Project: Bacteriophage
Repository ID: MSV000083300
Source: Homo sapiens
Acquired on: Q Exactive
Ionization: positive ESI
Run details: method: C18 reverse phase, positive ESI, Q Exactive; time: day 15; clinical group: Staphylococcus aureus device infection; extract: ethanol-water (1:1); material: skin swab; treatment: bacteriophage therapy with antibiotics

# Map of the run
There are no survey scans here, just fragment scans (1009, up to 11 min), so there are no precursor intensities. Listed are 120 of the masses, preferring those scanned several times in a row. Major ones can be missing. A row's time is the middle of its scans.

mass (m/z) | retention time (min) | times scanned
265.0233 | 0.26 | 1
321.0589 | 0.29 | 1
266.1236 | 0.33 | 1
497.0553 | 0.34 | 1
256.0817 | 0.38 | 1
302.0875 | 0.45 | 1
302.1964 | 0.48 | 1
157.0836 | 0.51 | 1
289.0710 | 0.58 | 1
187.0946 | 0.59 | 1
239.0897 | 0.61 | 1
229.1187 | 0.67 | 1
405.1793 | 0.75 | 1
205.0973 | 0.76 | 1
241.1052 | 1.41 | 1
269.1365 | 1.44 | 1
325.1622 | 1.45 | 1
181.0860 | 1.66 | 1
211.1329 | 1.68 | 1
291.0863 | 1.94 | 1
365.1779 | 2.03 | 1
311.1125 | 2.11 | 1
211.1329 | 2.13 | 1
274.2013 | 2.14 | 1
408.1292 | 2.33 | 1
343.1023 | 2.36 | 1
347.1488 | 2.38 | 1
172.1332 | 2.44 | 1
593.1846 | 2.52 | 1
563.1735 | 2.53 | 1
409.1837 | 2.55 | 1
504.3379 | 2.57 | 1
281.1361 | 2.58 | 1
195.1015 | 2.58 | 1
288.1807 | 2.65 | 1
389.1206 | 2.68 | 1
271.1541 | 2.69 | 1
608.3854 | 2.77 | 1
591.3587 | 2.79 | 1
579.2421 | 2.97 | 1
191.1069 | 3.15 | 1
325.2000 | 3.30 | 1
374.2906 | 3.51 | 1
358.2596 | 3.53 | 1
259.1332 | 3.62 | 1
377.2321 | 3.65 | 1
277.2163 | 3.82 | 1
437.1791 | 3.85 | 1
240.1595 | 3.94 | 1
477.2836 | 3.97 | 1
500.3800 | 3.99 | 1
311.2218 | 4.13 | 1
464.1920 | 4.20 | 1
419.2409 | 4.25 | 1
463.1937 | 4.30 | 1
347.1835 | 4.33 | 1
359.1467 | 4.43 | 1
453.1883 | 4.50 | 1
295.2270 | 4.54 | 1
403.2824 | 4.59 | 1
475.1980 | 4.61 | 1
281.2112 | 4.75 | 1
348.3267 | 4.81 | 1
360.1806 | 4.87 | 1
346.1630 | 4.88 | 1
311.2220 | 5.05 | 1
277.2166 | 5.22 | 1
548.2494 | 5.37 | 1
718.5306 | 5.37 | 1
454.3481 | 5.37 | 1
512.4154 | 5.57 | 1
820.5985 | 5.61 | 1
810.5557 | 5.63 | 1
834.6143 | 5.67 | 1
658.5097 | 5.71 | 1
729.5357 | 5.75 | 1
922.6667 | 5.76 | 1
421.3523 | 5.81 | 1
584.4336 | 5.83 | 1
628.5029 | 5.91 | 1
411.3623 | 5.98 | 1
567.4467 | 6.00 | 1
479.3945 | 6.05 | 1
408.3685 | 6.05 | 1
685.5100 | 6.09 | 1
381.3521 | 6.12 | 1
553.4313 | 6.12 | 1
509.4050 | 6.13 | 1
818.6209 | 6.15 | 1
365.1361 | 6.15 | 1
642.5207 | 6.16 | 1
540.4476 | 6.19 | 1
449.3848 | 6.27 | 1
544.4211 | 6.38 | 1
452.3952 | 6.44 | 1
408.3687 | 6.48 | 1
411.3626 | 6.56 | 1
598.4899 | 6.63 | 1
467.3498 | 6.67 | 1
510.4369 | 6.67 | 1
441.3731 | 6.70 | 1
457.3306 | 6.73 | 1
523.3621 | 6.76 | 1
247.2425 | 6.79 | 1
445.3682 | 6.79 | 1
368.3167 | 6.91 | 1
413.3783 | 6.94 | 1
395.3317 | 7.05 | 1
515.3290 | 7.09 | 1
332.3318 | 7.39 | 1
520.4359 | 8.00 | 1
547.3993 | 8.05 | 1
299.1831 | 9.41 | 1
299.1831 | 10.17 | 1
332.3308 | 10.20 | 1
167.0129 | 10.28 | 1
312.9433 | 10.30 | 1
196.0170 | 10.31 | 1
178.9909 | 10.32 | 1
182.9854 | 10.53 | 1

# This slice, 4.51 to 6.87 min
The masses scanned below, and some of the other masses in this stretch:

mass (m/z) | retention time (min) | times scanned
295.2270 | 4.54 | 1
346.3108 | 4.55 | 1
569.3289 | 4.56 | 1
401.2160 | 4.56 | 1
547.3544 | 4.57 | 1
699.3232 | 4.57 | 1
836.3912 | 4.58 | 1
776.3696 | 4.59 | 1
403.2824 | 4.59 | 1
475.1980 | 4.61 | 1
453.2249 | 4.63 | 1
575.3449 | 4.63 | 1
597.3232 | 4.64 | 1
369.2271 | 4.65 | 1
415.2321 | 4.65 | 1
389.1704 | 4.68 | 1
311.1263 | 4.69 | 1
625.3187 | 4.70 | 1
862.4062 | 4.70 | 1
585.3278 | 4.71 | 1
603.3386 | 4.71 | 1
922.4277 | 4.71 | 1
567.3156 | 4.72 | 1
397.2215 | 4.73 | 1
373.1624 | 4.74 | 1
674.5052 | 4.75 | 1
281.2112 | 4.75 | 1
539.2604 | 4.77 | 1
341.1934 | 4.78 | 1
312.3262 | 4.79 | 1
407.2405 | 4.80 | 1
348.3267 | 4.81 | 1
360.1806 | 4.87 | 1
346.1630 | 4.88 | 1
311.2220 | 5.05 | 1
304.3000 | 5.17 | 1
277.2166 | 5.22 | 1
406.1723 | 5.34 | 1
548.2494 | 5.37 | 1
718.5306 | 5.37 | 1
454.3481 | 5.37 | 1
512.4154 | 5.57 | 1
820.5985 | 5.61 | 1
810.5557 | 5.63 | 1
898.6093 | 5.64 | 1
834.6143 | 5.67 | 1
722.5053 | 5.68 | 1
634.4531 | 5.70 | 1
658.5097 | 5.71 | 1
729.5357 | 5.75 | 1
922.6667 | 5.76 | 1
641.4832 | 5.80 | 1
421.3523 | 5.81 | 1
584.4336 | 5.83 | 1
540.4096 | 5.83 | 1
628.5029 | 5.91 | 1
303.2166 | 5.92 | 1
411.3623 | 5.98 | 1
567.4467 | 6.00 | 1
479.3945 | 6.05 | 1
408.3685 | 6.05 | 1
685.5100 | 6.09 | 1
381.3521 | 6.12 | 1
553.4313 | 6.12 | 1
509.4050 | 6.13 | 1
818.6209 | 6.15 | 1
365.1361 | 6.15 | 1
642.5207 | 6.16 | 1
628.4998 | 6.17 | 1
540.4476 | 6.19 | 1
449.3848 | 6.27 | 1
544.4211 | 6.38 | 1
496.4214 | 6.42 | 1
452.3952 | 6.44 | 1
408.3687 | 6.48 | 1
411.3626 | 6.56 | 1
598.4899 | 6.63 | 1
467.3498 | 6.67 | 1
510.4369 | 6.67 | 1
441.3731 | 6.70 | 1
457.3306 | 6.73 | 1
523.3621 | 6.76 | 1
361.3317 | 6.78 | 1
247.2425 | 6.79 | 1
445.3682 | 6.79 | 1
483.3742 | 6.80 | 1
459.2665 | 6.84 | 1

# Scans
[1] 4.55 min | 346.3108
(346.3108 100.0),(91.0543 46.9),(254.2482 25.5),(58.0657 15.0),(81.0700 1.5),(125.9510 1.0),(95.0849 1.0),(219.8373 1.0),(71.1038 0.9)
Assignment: [M]+ of C23H40NO; a weak lead is CC(=O)CCCCCCCCCCCC[N+](C)(C)Cc1ccccc1 or something close to it. (p = 0.62). Class: Benzene and substituted derivatives.
Peak assignments:
  58.0657 = C3H8N+
  91.0543 = C7H7+
  254.2482 = C16H32NO+ (C7H8 lost)
  346.3108 = C23H40NO+ precursor

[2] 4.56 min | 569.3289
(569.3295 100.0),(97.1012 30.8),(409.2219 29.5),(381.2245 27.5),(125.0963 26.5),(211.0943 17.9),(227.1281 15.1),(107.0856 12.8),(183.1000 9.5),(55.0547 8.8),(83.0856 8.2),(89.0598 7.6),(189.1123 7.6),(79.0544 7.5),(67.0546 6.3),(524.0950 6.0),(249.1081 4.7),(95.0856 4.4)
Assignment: Ion formula probably C28H50NaO10+.
Peak assignments:
  55.0547 = C4H7+
  67.0546 = C5H7+
  79.0544 = C6H7+
  83.0856 = C6H11+
  89.0598 = C4H9O2+
  95.0856 = C7H11+
  97.1012 = C7H13+
  107.0856 = C8H11+
  125.0963 = C8H13O+
  183.1000 = C8H16NaO3+
  189.1123 = C9H17O4+
  211.0943 = C9H16NaO4+
  227.1281 = C12H19O4+
  381.2245 = C19H34NaO6+
  569.3295 = C28H50NaO10+ precursor

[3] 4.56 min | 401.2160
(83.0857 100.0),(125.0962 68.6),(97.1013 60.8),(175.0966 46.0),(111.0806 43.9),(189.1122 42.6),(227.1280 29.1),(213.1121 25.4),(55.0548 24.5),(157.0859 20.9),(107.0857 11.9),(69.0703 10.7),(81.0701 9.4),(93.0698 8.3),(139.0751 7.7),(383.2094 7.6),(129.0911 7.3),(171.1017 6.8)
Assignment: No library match. Tentative formulas, best first: C20H33O8+, score 0.58. The first would be C20H32O8 as [M+H]+. Assuming C20H33O8+: peaks explained: 227.1280 C12H19O4+, 213.1121 C11H17O4+, 189.1122 C9H17O4+, 175.0966 C8H15O4+, 171.1017 C9H15O3+, 157.0859 C8H13O3+, 139.0751 C8H11O2+, 129.0911 C7H13O2+, 125.0962 C8H13O+, 111.0806 C7H11O+, 107.0857 C8H11+, 97.1013 C7H13+, 93.0698 C7H9+, 83.0857 C6H11+, 81.0701 C6H9+, 69.0703 C5H9+, 55.0548 C4H7+.

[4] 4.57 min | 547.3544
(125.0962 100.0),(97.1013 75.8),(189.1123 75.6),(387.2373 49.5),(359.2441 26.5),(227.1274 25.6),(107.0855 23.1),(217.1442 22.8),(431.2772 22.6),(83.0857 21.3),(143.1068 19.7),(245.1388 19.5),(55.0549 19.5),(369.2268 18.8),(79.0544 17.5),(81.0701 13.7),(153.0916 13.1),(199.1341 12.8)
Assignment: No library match. Formula: undetermined. Low-mass fragments fit 153.0916 C9H13O2+, 143.1068 C8H15O2+, 125.0962 C8H13O+, 107.0855 C8H11+, 97.1013 C7H13+, 83.0857 C6H11+, 81.0701 C6H9+, 79.0544 C6H7+.

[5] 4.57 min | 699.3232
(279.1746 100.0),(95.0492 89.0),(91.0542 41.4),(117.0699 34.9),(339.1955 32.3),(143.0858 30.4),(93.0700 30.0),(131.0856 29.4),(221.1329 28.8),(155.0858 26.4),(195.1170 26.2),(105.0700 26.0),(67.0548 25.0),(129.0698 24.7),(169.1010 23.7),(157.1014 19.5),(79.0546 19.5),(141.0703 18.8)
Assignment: Ion formula probably C34H51O15+. (p = 0.78).
Peak assignments:
  67.0548 = C5H7+
  79.0546 = C6H7+
  91.0542 = C7H7+
  93.0700 = C7H9+
  95.0492 = C6H7O+
  105.0700 = C8H9+
  117.0699 = C9H9+
  129.0698 = C10H9+
  131.0856 = C10H11+
  141.0703 = C11H9+
  143.0858 = C11H11+
  155.0858 = C12H11+
  157.1014 = C12H13+
  169.1010 = C13H13+
  195.1170 = C15H15+
  221.1329 = C17H17+
  279.1746 = C20H23O+
  339.1955 = C22H27O3+

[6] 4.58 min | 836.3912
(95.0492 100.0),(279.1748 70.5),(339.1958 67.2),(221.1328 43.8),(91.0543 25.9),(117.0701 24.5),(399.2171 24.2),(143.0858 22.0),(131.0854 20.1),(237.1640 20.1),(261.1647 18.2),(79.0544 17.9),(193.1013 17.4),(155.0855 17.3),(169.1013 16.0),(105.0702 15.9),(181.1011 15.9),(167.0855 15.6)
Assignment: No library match. Formula: undetermined. Low-mass fragments fit 169.1013 C13H13+, 155.0855 C12H11+, 143.0858 C11H11+, 131.0854 C10H11+, 117.0701 C9H9+, 105.0702 C8H9+, 95.0492 C6H7O+, 91.0543 C7H7+, 79.0544 C6H7+.

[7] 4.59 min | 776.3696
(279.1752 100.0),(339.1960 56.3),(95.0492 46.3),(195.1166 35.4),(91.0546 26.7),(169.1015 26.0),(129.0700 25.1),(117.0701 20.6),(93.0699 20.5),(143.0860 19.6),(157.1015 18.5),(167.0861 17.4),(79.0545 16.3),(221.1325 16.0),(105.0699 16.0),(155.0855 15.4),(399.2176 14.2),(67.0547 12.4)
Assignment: C36H58NO17+; most likely C36H54O17 as [M+NH4]+. No structure assigned. (p = 0.83).
Peak assignments:
  67.0547 = C5H7+
  79.0545 = C6H7+
  91.0546 = C7H7+
  93.0699 = C7H9+
  95.0492 = C6H7O+
  105.0699 = C8H9+
  117.0701 = C9H9+
  129.0700 = C10H9+
  143.0860 = C11H11+
  155.0855 = C12H11+
  157.1015 = C12H13+
  167.0861 = C13H11+
  169.1015 = C13H13+
  195.1166 = C15H15+
  221.1325 = C17H17+
  279.1752 = C20H23O+
  339.1960 = C22H27O3+
  399.2176 = C24H31O5+

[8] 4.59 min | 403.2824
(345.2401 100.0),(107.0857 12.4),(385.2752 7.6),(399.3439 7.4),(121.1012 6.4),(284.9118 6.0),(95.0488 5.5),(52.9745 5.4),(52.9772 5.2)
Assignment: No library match. Tentative formulas, best first: C23H40NaO4+, score 0.21. Low-mass fragments fit 121.1012 C9H13+, 107.0857 C8H11+, 95.0488 C6H7O+.

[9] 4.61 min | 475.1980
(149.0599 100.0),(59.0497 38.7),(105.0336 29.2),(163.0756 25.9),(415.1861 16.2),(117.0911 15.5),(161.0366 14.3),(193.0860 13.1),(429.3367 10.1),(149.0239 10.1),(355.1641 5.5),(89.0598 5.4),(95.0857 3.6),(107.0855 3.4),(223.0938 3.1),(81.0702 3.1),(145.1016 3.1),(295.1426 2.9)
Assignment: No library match. Formula: undetermined. Low-mass fragments fit 117.0911 C6H13O2+, 89.0598 C4H9O2+, 59.0497 C3H7O+.

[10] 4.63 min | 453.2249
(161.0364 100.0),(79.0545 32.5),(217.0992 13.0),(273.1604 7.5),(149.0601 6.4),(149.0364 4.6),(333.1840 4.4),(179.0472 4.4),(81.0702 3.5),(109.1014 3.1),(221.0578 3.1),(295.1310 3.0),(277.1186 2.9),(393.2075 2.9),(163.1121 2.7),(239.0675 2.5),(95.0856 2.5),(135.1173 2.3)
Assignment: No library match. Tentative formulas, best first: C25H34NaO6+, score 0.27. Low-mass fragments fit 79.0545 C6H7+.

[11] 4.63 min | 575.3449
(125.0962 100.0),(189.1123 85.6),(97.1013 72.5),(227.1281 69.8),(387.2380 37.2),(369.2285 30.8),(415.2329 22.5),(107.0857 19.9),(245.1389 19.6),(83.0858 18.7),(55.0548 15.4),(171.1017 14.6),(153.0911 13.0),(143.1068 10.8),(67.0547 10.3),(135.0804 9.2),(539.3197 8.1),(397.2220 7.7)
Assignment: Ion formula probably C29H51O11+.
Peak assignments:
  55.0548 = C4H7+
  67.0547 = C5H7+
  83.0858 = C6H11+
  97.1013 = C7H13+
  107.0857 = C8H11+
  125.0962 = C8H13O+
  135.0804 = C9H11O+
  143.1068 = C8H15O2+
  153.0911 = C9H13O2+
  171.1017 = C9H15O3+
  189.1123 = C9H17O4+
  227.1281 = C12H19O4+
  245.1389 = C12H21O5+
  369.2285 = C20H33O6+
  387.2380 = C20H35O7+
  397.2220 = C21H33O7+
  415.2329 = C21H35O8+

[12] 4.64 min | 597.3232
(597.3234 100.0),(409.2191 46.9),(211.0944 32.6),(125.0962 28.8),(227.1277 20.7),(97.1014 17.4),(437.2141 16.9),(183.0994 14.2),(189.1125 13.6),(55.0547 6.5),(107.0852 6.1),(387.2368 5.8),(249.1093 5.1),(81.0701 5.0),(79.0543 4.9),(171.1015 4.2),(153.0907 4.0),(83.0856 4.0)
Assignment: Ion formula probably C29H50NaO11+.
Peak assignments:
  55.0547 = C4H7+
  79.0543 = C6H7+
  81.0701 = C6H9+
  83.0856 = C6H11+
  97.1014 = C7H13+
  107.0852 = C8H11+
  125.0962 = C8H13O+
  153.0907 = C9H13O2+
  171.1015 = C9H15O3+
  183.0994 = C8H16NaO3+
  189.1125 = C9H17O4+
  211.0944 = C9H16NaO4+
  227.1277 = C12H19O4+
  249.1093 = C12H18NaO4+
  387.2368 = C18H36NaO7+
  409.2191 = C20H34NaO7+
  437.2141 = C21H34NaO8+
  597.3234 = C29H50NaO11+ precursor

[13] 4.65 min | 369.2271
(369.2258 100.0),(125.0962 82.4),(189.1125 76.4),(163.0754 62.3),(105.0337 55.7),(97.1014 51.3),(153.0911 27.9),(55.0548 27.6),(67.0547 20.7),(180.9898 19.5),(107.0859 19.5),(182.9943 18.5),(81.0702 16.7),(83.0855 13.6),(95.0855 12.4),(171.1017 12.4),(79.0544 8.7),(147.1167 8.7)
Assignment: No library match. Tentative formulas, best first: C20H33O6+, score 0.79. Assuming C20H33O6+: assigned product ions: 189.1125 C9H17O4+, 171.1017 C9H15O3+, 163.0754 C10H11O2+, 153.0911 C9H13O2+, 147.1167 C11H15+, 125.0962 C8H13O+, 107.0859 C8H11+, 105.0337 C7H5O+, 97.1014 C7H13+, 95.0855 C7H11+, 83.0855 C6H11+, 81.0702 C6H9+, 79.0544 C6H7+, 67.0547 C5H7+, 55.0548 C4H7+.

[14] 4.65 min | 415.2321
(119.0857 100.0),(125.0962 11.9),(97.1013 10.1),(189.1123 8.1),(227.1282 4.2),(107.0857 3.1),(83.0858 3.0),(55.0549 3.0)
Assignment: Ion formula probably C21H35O8+. This scan alone may not settle the call. (p = 0.79).
Peak assignments:
  97.1013 = C7H13+
  119.0857 = C9H11+
  125.0962 = C8H13O+
  189.1123 = C9H17O4+
  227.1282 = C12H19O4+

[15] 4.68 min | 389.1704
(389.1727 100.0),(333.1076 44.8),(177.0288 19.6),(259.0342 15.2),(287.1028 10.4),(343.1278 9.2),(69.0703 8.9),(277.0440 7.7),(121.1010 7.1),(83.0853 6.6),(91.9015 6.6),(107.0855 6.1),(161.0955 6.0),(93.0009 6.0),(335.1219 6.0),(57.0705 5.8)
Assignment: C16H31NaO7P+; most likely C16H31O7P as [M+Na]+. No structure assigned. This scan alone may not settle the call. (p = 0.72).
Peak assignments:
  57.0705 = C4H9+
  69.0703 = C5H9+
  83.0853 = C6H11+
  107.0855 = C8H11+
  121.1010 = C9H13+
  161.0955 = C11H13O+
  177.0288 = C4H11NaO4P+
  259.0342 = C8H13NaO6P+
  287.1028 = C11H21NaO5P+
  333.1076 = C12H23NaO7P+ (C4H8 lost)
  343.1278 = C14H25NaO6P+ (C2H6O lost)
  389.1727 = C16H31NaO7P+ precursor

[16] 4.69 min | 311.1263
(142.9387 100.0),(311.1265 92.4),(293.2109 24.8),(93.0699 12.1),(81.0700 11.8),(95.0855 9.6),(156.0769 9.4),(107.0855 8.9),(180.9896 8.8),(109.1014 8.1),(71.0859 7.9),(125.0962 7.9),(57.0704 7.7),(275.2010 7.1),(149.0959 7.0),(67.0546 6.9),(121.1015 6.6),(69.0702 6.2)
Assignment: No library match. Formula: undetermined. Low-mass fragments fit 156.0769 C6H10N3O2+, 149.0959 C10H13O+, 125.0962 C8H13O+, 121.1015 C9H13+, 109.1014 C8H13+, 107.0855 C8H11+, 95.0855 C7H11+, 93.0699 C7H9+, 81.0700 C6H9+, 71.0859 C5H11+, 69.0702 C5H9+, 67.0546 C5H7+, 57.0704 C4H9+.

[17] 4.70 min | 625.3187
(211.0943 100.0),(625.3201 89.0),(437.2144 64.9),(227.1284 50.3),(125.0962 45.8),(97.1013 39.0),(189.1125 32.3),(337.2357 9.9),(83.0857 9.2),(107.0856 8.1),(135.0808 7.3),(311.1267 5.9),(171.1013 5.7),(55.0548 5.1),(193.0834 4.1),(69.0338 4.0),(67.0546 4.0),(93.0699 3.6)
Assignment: Ion formula probably C30H50NaO12+.
Peak assignments:
  55.0548 = C4H7+
  69.0338 = C4H5O+
  83.0857 = C6H11+
  97.1013 = C7H13+
  107.0856 = C8H11+
  125.0962 = C8H13O+
  135.0808 = C9H11O+
  171.1013 = C9H15O3+
  189.1125 = C9H17O4+
  193.0834 = C9H14NaO3+
  211.0943 = C9H16NaO4+
  227.1284 = C12H19O4+
  337.2357 = C18H34NaO4+
  437.2144 = C21H34NaO8+
  625.3201 = C30H50NaO12+ precursor

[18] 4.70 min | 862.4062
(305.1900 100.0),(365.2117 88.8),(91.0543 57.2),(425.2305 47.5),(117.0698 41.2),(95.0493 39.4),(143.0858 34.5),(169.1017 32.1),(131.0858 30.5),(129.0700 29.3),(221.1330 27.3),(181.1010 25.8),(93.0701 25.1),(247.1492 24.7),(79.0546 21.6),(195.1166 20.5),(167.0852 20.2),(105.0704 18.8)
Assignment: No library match. Formula: undetermined. Low-mass fragments fit 169.1017 C13H13+, 143.0858 C11H11+, 131.0858 C10H11+, 129.0700 C10H9+, 117.0698 C9H9+, 105.0704 C8H9+, 95.0493 C6H7O+, 93.0701 C7H9+, 91.0543 C7H7+, 79.0546 C6H7+.

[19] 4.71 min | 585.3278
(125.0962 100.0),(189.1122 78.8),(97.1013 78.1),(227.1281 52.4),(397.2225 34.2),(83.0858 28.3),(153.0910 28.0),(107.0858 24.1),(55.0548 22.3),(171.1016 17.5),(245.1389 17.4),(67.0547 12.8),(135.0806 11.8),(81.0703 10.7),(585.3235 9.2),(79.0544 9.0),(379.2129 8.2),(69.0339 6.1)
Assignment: Ion formula probably C30H49O11+.
Peak assignments:
  55.0548 = C4H7+
  67.0547 = C5H7+
  69.0339 = C4H5O+
  79.0544 = C6H7+
  81.0703 = C6H9+
  83.0858 = C6H11+
  97.1013 = C7H13+
  107.0858 = C8H11+
  125.0962 = C8H13O+
  135.0806 = C9H11O+
  153.0910 = C9H13O2+
  171.1016 = C9H15O3+
  189.1122 = C9H17O4+
  227.1281 = C12H19O4+
  245.1389 = C12H21O5+
  379.2129 = C21H31O6+
  397.2225 = C21H33O7+
  585.3235 = C30H49O11+ precursor

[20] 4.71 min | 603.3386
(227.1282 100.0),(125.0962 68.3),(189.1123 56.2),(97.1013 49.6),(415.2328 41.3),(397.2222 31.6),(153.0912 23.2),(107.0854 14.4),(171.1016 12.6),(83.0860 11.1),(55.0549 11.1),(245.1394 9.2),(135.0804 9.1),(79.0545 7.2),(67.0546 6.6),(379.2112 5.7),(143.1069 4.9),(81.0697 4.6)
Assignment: Ion formula probably C30H51O12+.
Peak assignments:
  55.0549 = C4H7+
  67.0546 = C5H7+
  79.0545 = C6H7+
  81.0697 = C6H9+
  83.0860 = C6H11+
  97.1013 = C7H13+
  107.0854 = C8H11+
  125.0962 = C8H13O+
  135.0804 = C9H11O+
  143.1069 = C8H15O2+
  153.0912 = C9H13O2+
  171.1016 = C9H15O3+
  189.1123 = C9H17O4+
  227.1282 = C12H19O4+
  245.1394 = C12H21O5+
  379.2112 = C21H31O6+
  397.2222 = C21H33O7+
  415.2328 = C21H35O8+

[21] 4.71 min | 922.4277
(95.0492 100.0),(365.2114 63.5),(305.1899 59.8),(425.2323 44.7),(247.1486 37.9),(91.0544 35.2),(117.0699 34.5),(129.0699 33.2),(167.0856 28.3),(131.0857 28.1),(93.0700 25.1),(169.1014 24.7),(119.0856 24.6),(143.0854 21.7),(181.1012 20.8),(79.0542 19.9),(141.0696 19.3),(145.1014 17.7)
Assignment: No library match. Formula: undetermined. Low-mass fragments fit 169.1014 C13H13+, 145.1014 C11H13+, 143.0854 C11H11+, 141.0696 C11H9+, 131.0857 C10H11+, 129.0699 C10H9+, 119.0856 C9H11+, 117.0699 C9H9+, 95.0492 C6H7O+, 93.0700 C7H9+, 91.0544 C7H7+, 79.0542 C6H7+.

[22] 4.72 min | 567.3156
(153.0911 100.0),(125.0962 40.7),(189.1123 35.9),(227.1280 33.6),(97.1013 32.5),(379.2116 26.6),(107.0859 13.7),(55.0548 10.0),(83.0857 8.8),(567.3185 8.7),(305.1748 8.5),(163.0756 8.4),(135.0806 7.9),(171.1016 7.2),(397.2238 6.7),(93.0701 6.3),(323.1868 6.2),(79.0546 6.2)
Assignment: Ion formula probably C30H47O10+. This ion alone may not settle the call. (p = 0.65).
Peak assignments:
  55.0548 = C4H7+
  79.0546 = C6H7+
  83.0857 = C6H11+
  93.0701 = C7H9+
  97.1013 = C7H13+
  107.0859 = C8H11+
  125.0962 = C8H13O+
  135.0806 = C9H11O+
  153.0911 = C9H13O2+
  163.0756 = C10H11O2+
  171.1016 = C9H15O3+
  189.1123 = C9H17O4+
  227.1280 = C12H19O4+
  305.1748 = C18H25O4+
  379.2116 = C21H31O6+
  397.2238 = C21H33O7+
  567.3185 = C30H47O10+ precursor

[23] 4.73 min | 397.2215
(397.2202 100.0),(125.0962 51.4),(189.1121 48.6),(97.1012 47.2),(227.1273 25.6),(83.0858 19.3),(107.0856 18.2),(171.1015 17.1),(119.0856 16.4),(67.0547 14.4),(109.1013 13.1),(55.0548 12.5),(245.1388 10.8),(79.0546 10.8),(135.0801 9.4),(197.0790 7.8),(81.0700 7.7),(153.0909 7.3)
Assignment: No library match. Tentative formulas, best first: C21H33O7+, score 0.15. Low-mass fragments fit 171.1015 C9H15O3+, 125.0962 C8H13O+, 119.0856 C9H11+, 109.1013 C8H13+, 107.0856 C8H11+, 97.1012 C7H13+, 83.0858 C6H11+, 81.0700 C6H9+, 79.0546 C6H7+, 67.0547 C5H7+.

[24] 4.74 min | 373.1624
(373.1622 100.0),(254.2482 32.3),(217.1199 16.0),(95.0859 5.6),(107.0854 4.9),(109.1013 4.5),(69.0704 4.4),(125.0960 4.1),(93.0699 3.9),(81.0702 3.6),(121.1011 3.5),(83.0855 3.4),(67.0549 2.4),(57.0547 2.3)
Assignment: C19H26NaO6+; most likely C19H26O6 as [M+Na]+. No structure assigned. (p = 0.78).
Peak assignments:
  67.0549 = C5H7+
  69.0704 = C5H9+
  81.0702 = C6H9+
  83.0855 = C6H11+
  93.0699 = C7H9+
  95.0859 = C7H11+
  107.0854 = C8H11+
  109.1013 = C8H13+
  121.1011 = C9H13+
  125.0960 = C8H13O+
  217.1199 = C12H18NaO2+
  373.1622 = C19H26NaO6+ precursor

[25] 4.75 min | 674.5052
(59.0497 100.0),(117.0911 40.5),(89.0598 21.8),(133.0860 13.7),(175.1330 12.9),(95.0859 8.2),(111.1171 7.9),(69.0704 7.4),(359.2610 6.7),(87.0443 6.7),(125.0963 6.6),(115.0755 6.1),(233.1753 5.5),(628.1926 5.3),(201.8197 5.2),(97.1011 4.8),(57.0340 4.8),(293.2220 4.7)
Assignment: [M+NH4]+ of C33H68O12, probably PPG (11), CC(O)COC(C)COC(C)COC(C)COC(C)COC(C)COC(C)COC(C)COC(C)COC(C)COC(C)CO. (p = 0.89). Class: Organooxygen compounds.
Possible structures for C33H68O12 [M+NH4]+ (probability):
  0.89 PPG (11), CC(O)COC(C)COC(C)COC(C)COC(C)COC(C)COC(C)COC(C)COC(C)COC(C)COC(C)CO
  0.11 something else
Peak assignments:
  57.0340 = C3H5O+
  59.0497 = C3H7O+
  69.0704 = C5H9+
  87.0443 = C4H7O2+
  89.0598 = C4H9O2+ (piece *COC(C)CO)
  95.0859 = C7H11+
  97.1011 = C7H13+
  111.1171 = C8H15+
  115.0755 = C6H11O2+
  117.0911 = C6H13O2+
  125.0963 = C8H13O+
  133.0860 = C6H13O3+
  175.1330 = C9H19O3+
  233.1753 = C12H25O4+

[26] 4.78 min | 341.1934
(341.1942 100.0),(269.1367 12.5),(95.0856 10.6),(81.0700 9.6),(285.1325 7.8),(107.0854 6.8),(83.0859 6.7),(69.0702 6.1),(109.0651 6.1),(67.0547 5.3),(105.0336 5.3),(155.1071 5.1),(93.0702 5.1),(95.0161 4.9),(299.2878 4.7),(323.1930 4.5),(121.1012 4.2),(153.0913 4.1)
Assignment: [M+H-H2O]+ of C22H30O2S; a weak lead is Salirasib, CC(C)=CCCC(C)=CCCC(C)=CCSc1ccccc1C(=O)O or something close to it. (p = 0.65).
Peak assignments:
  67.0547 = C5H7+
  69.0702 = C5H9+
  81.0700 = C6H9+
  83.0859 = C6H11+
  93.0702 = C7H9+
  95.0856 = C7H11+
  105.0336 = C7H5O+
  107.0854 = C8H11+
  109.0651 = C7H9O+
  121.1012 = C9H13+
  269.1367 = C18H21S+ (C4H8O lost)
  341.1942 = C22H29OS+ precursor

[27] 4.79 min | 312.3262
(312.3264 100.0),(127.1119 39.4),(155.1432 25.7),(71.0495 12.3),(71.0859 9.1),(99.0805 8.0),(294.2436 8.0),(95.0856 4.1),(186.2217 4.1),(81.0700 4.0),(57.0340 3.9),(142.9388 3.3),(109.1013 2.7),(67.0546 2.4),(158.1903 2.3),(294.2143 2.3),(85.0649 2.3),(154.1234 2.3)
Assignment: Ion formula probably C20H42NO+. (p = 0.57).
Peak assignments:
  57.0340 = C3H5O+
  67.0546 = C5H7+
  71.0495 = C4H7O+
  71.0859 = C5H11+
  81.0700 = C6H9+
  85.0649 = C5H9O+
  95.0856 = C7H11+
  99.0805 = C6H11O+
  109.1013 = C8H13+
  127.1119 = C8H15O+
  155.1432 = C10H19O+
  158.1903 = C10H24N+
  186.2217 = C12H28N+
  312.3264 = C20H42NO+ precursor

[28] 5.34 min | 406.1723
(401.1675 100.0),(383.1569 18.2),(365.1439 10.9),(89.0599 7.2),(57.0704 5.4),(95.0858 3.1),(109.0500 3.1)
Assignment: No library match. Formula: undetermined. Low-mass fragments fit 89.0599 C4H9O2+, 57.0704 C4H9+.

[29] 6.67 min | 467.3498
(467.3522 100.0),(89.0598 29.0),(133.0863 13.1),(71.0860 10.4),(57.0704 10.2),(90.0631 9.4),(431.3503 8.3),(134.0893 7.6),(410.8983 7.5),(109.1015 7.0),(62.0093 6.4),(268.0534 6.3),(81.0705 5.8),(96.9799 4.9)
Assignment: C29H48NaO3+; most likely C29H48O3 as [M+Na]+. No structure assigned. (p = 0.90). Class: Steroids and steroid derivatives. This ion alone may not settle the call.
Peak assignments:
  57.0704 = C4H9+
  71.0860 = C5H11+
  81.0705 = C6H9+
  109.1015 = C8H13+
  467.3522 = C29H48NaO3+ precursor

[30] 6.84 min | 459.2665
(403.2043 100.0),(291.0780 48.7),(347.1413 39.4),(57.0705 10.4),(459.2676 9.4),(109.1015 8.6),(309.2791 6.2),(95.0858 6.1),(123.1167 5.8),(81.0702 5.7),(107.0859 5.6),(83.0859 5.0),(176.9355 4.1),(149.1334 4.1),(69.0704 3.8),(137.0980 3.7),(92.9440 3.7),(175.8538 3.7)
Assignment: Ion formula probably C27H40O4P+. (p = 0.54).
Peak assignments:
  57.0705 = C4H9+
  81.0702 = C6H9+
  83.0859 = C6H11+
  95.0858 = C7H11+
  107.0859 = C8H11+
  109.1015 = C8H13+
  123.1167 = C9H15+
  149.1334 = C11H17+
  291.0780 = C15H16O4P+
  347.1413 = C19H24O4P+
  403.2043 = C23H32O4P+ (C4H8 lost)
  459.2676 = C27H40O4P+ precursor

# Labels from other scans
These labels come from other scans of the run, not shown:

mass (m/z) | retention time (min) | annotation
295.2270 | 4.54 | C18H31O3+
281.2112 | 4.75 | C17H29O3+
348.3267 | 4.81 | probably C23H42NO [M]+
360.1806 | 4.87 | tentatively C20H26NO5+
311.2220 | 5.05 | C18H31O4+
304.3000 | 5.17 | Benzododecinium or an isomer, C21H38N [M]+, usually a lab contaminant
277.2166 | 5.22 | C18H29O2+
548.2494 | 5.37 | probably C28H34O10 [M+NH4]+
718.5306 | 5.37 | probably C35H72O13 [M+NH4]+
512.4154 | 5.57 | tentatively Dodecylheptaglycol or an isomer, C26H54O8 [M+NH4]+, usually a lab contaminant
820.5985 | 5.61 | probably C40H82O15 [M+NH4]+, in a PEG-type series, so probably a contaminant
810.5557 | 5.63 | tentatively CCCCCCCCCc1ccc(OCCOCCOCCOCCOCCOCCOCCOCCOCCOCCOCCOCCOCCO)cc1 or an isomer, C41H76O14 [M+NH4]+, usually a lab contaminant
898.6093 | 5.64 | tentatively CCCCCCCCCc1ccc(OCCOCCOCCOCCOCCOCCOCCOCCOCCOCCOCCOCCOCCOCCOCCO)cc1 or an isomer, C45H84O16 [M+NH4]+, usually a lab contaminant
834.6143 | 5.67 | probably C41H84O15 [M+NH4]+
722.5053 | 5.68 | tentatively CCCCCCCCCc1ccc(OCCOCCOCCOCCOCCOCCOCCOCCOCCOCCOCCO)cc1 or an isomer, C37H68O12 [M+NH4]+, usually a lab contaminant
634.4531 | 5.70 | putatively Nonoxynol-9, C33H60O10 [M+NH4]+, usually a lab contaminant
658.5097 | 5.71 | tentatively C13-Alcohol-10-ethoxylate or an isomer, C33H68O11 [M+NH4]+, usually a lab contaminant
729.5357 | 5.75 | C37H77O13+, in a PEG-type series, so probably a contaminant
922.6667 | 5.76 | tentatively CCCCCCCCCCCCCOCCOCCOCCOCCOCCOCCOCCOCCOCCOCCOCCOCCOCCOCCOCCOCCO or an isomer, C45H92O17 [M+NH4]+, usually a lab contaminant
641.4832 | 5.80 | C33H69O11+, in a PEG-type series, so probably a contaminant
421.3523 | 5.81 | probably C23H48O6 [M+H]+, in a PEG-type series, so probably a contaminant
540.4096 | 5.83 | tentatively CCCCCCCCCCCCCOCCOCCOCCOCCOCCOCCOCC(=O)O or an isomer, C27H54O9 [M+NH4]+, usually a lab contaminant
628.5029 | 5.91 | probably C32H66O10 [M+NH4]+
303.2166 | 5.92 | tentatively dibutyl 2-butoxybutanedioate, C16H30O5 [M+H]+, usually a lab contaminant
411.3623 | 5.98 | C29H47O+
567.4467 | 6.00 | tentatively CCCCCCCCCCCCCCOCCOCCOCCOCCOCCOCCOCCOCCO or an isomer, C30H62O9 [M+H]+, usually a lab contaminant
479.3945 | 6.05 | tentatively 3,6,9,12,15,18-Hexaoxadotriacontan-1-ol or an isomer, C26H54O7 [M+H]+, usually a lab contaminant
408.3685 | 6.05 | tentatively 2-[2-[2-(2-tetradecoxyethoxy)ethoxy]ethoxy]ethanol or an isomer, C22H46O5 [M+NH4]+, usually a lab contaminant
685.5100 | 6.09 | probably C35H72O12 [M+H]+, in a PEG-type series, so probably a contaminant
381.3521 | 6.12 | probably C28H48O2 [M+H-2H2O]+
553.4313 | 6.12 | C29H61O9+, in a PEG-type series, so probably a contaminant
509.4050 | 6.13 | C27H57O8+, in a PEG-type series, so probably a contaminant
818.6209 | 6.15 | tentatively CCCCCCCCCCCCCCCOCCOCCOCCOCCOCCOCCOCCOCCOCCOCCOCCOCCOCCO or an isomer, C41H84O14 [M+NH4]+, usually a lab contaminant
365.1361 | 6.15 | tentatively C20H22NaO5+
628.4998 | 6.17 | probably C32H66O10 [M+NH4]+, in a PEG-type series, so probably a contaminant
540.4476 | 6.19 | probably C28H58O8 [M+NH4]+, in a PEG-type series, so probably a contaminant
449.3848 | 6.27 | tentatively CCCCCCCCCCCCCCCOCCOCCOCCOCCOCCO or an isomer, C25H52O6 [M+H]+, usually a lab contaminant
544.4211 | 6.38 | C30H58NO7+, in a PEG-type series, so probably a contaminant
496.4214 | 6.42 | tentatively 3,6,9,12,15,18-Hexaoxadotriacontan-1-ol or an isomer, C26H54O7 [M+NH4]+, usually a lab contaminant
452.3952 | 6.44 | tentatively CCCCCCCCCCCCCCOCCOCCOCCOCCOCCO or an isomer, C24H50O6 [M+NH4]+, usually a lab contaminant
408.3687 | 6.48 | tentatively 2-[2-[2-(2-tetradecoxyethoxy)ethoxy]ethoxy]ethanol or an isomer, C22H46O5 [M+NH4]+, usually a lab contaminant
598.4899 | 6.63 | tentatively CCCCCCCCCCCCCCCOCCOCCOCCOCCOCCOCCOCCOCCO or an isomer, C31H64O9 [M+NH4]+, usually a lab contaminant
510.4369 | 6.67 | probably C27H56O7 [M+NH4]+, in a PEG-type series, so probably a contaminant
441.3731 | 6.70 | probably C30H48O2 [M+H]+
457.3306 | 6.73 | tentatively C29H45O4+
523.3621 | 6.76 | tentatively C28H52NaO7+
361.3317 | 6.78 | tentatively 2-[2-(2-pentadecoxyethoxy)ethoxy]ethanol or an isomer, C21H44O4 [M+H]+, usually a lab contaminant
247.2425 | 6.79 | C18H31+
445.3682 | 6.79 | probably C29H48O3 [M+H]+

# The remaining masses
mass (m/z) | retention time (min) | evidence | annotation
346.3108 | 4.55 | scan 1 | tentatively CC(=O)CCCCCCCCCCCC[N+](C)(C)Cc1ccccc1 or an isomer, C23H40NO [M]+, usually a lab contaminant
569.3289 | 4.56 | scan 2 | tentatively C28H50NaO10+
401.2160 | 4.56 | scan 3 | not assigned
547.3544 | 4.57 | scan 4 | not assigned
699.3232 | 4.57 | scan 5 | tentatively C34H51O15+
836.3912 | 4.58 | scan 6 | not assigned
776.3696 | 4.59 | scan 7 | probably C36H54O17 [M+NH4]+
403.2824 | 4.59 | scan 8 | not assigned
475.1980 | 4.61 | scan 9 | not assigned
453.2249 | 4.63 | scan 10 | not assigned
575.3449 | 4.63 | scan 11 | tentatively C29H51O11+
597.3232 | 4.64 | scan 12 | tentatively C29H50NaO11+
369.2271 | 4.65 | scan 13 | not assigned
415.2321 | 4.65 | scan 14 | tentatively C21H35O8+
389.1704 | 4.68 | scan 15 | probably C16H31O7P [M+Na]+
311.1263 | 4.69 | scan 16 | not assigned
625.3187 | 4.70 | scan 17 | tentatively C30H50NaO12+
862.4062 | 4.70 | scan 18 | not assigned
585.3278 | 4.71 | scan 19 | tentatively C30H49O11+
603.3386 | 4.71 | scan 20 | tentatively C30H51O12+
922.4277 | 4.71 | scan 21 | not assigned
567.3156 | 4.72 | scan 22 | tentatively C30H47O10+
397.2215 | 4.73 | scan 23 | not assigned
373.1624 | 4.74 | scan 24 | probably C19H26O6 [M+Na]+
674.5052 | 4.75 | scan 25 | likely PPG (11), C33H68O12 [M+NH4]+, usually a lab contaminant
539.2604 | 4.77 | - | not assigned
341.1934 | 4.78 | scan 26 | tentatively Salirasib or an isomer, C22H30O2S [M+H-H2O]+
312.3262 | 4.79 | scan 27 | tentatively C20H42NO+
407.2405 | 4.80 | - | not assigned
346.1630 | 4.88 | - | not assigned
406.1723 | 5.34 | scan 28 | not assigned
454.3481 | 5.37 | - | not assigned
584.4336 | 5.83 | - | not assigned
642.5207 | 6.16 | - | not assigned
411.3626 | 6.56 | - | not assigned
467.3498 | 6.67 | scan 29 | probably C29H48O3 [M+Na]+
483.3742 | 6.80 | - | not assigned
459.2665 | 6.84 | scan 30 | tentatively C27H40O4P+